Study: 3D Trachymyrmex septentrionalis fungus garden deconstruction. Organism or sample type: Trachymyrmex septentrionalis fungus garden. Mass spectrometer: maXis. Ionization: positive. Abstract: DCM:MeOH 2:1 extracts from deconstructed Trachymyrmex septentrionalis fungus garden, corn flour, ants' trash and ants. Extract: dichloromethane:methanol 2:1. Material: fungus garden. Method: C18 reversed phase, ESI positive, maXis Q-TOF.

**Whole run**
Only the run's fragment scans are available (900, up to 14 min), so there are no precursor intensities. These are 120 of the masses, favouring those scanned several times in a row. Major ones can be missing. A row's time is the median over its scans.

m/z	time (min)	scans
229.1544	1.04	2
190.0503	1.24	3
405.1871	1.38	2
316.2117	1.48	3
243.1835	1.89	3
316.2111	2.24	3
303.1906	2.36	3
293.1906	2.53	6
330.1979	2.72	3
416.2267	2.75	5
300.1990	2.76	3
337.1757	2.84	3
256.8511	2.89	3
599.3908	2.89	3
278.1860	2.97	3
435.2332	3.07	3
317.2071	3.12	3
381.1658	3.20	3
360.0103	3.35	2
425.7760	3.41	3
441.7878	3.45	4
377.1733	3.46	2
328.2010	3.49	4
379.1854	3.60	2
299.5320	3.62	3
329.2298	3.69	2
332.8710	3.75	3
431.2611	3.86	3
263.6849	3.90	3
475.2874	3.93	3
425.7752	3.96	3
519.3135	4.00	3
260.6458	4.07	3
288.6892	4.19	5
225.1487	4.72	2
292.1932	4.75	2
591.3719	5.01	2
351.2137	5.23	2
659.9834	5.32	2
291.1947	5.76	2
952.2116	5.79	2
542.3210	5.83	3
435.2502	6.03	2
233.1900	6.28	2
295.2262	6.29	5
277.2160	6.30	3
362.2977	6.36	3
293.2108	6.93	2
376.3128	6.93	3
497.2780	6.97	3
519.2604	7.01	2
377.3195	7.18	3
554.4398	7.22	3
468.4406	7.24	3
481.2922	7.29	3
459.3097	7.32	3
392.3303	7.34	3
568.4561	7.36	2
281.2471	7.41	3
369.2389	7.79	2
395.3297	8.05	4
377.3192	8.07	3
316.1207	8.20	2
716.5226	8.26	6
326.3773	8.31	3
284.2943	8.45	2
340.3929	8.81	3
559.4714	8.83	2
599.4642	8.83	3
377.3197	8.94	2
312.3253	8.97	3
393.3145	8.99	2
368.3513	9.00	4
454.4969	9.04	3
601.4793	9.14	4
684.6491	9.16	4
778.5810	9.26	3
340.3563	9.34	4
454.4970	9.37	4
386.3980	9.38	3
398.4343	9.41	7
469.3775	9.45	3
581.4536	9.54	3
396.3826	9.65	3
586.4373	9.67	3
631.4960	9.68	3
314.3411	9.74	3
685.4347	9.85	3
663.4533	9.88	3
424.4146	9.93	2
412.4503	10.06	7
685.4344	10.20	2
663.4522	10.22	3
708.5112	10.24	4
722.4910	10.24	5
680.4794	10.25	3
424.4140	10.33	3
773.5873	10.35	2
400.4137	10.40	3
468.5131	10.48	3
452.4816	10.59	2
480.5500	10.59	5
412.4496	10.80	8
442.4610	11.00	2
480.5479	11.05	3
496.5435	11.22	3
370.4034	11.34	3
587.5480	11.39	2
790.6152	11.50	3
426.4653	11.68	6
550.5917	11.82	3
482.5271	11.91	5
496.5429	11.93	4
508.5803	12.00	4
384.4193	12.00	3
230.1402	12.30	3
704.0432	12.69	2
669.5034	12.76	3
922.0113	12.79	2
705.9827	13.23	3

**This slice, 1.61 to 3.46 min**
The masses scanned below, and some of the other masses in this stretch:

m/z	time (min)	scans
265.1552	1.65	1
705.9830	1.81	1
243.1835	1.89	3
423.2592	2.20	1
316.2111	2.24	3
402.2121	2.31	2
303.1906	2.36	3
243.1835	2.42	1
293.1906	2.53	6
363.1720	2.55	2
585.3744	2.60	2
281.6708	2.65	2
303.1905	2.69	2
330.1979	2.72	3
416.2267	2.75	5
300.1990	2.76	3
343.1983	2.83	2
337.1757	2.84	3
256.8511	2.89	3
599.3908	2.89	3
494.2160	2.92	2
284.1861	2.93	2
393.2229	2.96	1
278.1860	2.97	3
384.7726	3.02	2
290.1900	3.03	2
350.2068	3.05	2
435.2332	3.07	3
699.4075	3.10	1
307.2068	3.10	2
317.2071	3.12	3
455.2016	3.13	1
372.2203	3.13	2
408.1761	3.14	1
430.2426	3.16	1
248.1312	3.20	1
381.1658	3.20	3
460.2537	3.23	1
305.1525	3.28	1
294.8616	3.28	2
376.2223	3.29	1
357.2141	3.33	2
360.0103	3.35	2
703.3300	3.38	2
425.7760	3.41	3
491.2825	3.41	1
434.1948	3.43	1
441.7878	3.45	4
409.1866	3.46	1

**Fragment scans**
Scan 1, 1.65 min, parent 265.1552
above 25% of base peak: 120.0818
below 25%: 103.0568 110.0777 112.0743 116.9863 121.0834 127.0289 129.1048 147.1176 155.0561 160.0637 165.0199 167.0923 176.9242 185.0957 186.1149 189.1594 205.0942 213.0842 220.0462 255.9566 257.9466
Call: C14H21N2O3+; most likely C14H20N2O3 as [M+H]+. No structure assigned. (p = 0.97). Class: Carboxylic acids and derivatives.
Peak assignments: 120.0818 C8H10N+ | 147.1176 C11H15+ | 185.0957 C13H13O+
Structure candidates for C14H20N2O3 [M+H]+, most likely first: Phenylalanylvaline, CC(C)C(NC(=O)C(N)Cc1ccccc1)C(=O)O: 0.18 | not listed: 0.82

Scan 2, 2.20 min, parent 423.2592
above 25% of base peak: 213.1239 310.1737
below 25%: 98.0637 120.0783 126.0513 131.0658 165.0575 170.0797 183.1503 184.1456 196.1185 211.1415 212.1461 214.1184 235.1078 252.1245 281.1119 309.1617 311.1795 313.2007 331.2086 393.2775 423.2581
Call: C21H35N4O5+; most likely C21H34N4O5 as [M+H]+. No structure assigned. (p = 0.95).
Peak assignments: 183.1503 C10H19N2O+ | 184.1456 C9H18N3O+ | 196.1185 C7H18NO5+ | 211.1415 C6H19N4O4+ | 213.1239 C10H17N2O3+ | 214.1184 C9H16N3O3+ | 235.1078 C12H15N2O3+ | 252.1245 C13H18NO4+ | 309.1617 C19H21N2O2+ | 423.2581 precursor
Structure candidates for C21H34N4O5 [M+H]+, most likely first: CC(C)CC(N)C(=O)N1CCCC1C(=O)N1CCCC1C(=O)N1CCCC1C(=O)O (in silico): 0.09 | CCC(C)C(N)C(=O)N1CCCC1C(=O)N1CCCC1C(=O)N1CCCC1C(=O)O (in silico): 0.09 | not listed: 0.82

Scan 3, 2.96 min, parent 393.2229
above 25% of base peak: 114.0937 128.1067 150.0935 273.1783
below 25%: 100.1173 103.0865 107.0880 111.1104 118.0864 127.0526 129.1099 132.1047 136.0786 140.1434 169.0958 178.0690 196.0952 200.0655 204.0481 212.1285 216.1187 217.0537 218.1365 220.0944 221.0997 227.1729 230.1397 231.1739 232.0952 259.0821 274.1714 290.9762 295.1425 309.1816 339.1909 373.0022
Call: By mass alone: 140.1434 C9H18N+, 118.0864 C5H12NO2+, 103.0865 C4H11N2O+. Formula: undetermined. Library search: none.

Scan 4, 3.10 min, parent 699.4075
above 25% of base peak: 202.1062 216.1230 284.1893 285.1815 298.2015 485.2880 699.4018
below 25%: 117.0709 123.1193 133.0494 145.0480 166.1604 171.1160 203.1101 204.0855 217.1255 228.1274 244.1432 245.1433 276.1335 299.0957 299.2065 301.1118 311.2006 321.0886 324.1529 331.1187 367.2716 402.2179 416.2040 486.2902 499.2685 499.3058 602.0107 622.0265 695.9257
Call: By mass alone: 166.1604 C11H20N+, 117.0709 C9H9+. Formula: undetermined. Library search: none.

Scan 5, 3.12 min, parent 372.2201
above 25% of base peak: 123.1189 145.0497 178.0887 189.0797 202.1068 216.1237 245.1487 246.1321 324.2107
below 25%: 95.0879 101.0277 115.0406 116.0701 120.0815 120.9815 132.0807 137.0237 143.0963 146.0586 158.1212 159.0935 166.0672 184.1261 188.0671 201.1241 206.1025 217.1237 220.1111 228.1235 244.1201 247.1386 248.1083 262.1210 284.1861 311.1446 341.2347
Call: By mass alone: 132.0807 C9H10N+, 120.0815 C8H10N+, 116.0701 C5H10NO2+. Commonly read as 120.0815 (phenylalanine immonium), though other structures fit. Formula: undetermined. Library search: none.

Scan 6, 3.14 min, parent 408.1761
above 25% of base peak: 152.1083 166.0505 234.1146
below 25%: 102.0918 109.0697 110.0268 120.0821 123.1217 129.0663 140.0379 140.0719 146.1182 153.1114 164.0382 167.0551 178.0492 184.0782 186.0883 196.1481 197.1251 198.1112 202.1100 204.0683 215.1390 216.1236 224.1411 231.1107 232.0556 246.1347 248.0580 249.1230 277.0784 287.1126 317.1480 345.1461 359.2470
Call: Tentative composition C19H26N3O7+. (p = 0.60).
Peak assignments: 120.0821 C8H10N+ | 129.0663 C5H9N2O2+ | 140.0719 C7H10NO2+ | 146.1182 C7H16NO2+ | 152.1083 C9H14NO+ | 166.0505 C8H8NO3+ | 204.0683 C14H8N2+• | 215.1390 C10H19N2O3+ | 234.1146 C13H16NO3+ | 246.1347 C11H20NO5+ | 249.1230 C13H17N2O3+ | 287.1126 C13H19O7+ | 345.1461 C18H21N2O5+

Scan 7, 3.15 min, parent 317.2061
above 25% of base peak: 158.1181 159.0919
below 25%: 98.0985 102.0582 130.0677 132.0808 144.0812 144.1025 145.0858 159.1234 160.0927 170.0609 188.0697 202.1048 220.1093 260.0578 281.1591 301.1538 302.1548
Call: C15H29N2O5+; most likely C15H28N2O5 as [M+H]+. No structure assigned. (p = 0.84).
Peak assignments: 132.0808 C9H10N+ | 144.0812 C10H10N+ | 144.1025 C7H14NO2+ | 158.1181 C8H16NO2+ | 159.0919 C10H11N2+ | 170.0609 C11H8NO+

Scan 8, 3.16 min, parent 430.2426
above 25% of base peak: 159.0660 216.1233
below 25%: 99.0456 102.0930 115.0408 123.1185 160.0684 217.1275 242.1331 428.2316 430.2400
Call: Tentatively COC(=O)CCC(=O)OCCN1C(C)(C)CC(OC(=O)CCC(=O)OC)CC1(C)C (C21H35NO8, [M+H]+). A better scan would help confirm this. (p = 0.60).
Peak assignments: 159.0660 C7H11O4+ | 216.1233 C10H18NO4+ | 430.2400 precursor
Structure candidates for C21H35NO8 [M+H]+, most likely first: COC(=O)CCC(=O)OCCN1C(C)(C)CC(OC(=O)CCC(=O)OC)CC1(C)C: 0.60 | not listed: 0.40

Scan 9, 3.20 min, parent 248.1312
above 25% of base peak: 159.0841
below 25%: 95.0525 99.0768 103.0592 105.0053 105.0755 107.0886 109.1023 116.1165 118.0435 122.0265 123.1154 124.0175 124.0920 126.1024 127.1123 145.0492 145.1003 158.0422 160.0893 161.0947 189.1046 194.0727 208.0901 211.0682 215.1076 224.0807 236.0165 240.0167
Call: Tentative composition C11H22NO3S+. A better scan would help confirm this. (p = 0.80).
Peak assignments: 109.1023 C8H13+ | 127.1123 C8H15O+ | 159.0841 C8H15OS+

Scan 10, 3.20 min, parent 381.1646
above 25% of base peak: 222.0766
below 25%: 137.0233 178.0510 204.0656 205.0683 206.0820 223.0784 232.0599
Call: C18H25N2O7+; most likely C18H24N2O7 as [M+H]+. No structure assigned. (p = 0.81).
Peak assignments: 137.0233 C7H5O3+ | 178.0510 C9H8NO3+ | 204.0656 C11H10NO3+ | 222.0766 C11H12NO4+ | 232.0599 C12H10NO4+

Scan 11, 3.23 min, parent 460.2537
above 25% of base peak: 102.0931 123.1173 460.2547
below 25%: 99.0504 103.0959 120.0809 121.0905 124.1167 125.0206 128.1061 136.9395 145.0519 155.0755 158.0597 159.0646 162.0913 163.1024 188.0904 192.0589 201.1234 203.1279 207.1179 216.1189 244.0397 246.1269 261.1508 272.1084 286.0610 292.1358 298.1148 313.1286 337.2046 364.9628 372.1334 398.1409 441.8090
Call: By mass alone: 123.1173 C9H15+, 120.0809 C8H10N+. Formula: undetermined. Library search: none.

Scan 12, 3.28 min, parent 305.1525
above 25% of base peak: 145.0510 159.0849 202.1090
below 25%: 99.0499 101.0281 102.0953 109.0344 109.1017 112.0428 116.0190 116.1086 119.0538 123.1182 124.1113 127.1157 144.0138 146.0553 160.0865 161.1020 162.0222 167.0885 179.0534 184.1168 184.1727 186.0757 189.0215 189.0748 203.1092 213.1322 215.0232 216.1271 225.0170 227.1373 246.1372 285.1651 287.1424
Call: C13H25N2O4S+; most likely C13H24N2O4S as [M+H]+. No structure assigned. A better scan would help confirm this. (p = 0.90).
Peak assignments: 109.1017 C8H13+ | 119.0538 C5H11OS+ | 123.1182 C9H15+ | 145.0510 C6H9O4+ | 159.0849 C8H15OS+ | 162.0222 C5H8NO3S+ | 167.0885 C10H15S+ | 179.0534 C10H11OS+ | 184.1168 C10H18NS+ | 186.0757 C8H12NO4+ | 189.0215 C7H9O4S+ | 189.0748 C12H13S+ | 202.1090 C9H16NO4+ | 213.1322 C12H21OS+ | 287.1424 C13H23N2O3S+

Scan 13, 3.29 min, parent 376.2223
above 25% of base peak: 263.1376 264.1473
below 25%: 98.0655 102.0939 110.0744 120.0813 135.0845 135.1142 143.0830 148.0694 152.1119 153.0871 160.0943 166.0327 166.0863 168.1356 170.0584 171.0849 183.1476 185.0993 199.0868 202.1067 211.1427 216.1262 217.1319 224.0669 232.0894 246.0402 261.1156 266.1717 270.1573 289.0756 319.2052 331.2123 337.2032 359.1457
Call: Tentative composition C20H30N3O4+. A better scan would help confirm this.

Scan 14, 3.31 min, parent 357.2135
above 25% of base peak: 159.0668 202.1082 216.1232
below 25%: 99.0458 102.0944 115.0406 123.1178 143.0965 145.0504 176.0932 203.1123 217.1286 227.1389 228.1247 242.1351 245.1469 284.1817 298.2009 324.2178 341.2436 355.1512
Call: Likely magnesium adduct ion: MgC17H34N2O2Cl+. (p = 0.51)

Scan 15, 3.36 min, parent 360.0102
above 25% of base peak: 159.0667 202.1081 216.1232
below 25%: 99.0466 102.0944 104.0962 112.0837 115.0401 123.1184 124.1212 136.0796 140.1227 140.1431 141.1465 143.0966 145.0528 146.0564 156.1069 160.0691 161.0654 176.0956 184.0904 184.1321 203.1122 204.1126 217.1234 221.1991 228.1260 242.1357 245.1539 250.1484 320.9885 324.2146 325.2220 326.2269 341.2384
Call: By mass alone: 123.1184 C9H15+, 115.0401 C5H7O3+. Formula: undetermined. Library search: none.

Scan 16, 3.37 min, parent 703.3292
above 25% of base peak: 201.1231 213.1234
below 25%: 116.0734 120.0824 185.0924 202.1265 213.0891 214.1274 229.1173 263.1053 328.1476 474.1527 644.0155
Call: C33H47N6O11+; most likely C33H46N6O11 as [M+H]+. No structure assigned. (p = 0.79). Class: Polypeptides.
Peak assignments: 185.0924 C8H13N2O3+ | 201.1231 C9H17N2O3+ | 213.1234 C10H17N2O3+ | 229.1173 C8H15N5O3+•

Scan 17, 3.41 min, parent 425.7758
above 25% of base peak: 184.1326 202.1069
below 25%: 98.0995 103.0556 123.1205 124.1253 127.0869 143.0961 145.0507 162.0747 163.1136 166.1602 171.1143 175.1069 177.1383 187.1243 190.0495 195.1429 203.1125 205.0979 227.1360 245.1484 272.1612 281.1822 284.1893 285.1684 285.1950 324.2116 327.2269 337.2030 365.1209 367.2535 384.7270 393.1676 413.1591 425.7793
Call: By mass alone: 166.1602 C11H20N+, 103.0556 C8H7+. Formula: undetermined. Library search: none.

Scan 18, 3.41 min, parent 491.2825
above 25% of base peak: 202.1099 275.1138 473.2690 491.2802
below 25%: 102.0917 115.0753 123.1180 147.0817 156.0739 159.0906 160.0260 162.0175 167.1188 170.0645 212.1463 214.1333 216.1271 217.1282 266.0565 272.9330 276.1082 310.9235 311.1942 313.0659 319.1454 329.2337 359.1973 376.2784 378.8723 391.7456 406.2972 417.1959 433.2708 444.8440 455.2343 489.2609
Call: Losses from the precursor: C6H10O5 to 329.2337. By mass alone: 123.1180 C9H15+. Formula: undetermined. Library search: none.

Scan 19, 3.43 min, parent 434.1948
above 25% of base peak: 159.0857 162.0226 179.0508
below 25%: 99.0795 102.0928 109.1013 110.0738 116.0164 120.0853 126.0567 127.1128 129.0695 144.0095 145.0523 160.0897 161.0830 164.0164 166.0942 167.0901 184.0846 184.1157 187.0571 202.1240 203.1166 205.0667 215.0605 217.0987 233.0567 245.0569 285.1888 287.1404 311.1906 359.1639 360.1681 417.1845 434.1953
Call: C18H32N3O7S+; most likely C18H31N3O7S as [M+H]+. No structure assigned.

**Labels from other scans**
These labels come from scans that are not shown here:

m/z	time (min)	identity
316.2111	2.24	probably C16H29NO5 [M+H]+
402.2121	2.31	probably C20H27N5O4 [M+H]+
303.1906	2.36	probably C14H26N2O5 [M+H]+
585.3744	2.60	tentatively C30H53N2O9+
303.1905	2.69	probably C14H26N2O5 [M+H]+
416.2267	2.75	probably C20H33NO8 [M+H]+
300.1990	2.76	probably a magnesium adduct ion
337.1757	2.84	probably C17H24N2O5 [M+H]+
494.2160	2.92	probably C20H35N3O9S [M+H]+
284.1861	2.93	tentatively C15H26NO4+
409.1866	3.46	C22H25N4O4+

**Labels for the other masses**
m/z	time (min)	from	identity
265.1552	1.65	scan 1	probably C14H20N2O3 [M+H]+
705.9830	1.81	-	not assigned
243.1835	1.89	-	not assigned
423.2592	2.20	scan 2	probably C21H34N4O5 [M+H]+
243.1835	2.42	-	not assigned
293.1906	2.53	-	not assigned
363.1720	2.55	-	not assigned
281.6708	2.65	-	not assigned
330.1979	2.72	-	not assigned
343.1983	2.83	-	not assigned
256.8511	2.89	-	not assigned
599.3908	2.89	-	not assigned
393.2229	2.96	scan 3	not assigned
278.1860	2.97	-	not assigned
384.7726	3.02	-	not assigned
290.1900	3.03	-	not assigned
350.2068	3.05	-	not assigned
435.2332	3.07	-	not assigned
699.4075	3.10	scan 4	not assigned
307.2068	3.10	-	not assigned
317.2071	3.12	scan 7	probably C15H28N2O5 [M+H]+
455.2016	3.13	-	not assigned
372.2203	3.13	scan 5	not assigned
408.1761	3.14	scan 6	tentatively C19H26N3O7+
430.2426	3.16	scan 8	tentatively COC(=O)CCC(=O)OCCN1C(C)(C)CC(OC(=O)CCC(=O)OC)CC1(C)C, C21H35NO8 [M+H]+, usually a lab contaminant
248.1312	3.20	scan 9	tentatively C11H22NO3S+
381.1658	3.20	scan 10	probably C18H24N2O7 [M+H]+
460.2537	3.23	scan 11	not assigned
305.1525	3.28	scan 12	probably C13H24N2O4S [M+H]+
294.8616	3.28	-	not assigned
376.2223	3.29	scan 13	tentatively C20H30N3O4+
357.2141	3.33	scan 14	probably a magnesium adduct ion
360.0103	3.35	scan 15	not assigned
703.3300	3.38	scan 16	probably C33H46N6O11 [M+H]+
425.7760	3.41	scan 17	not assigned
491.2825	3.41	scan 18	not assigned
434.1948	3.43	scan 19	probably C18H31N3O7S [M+H]+
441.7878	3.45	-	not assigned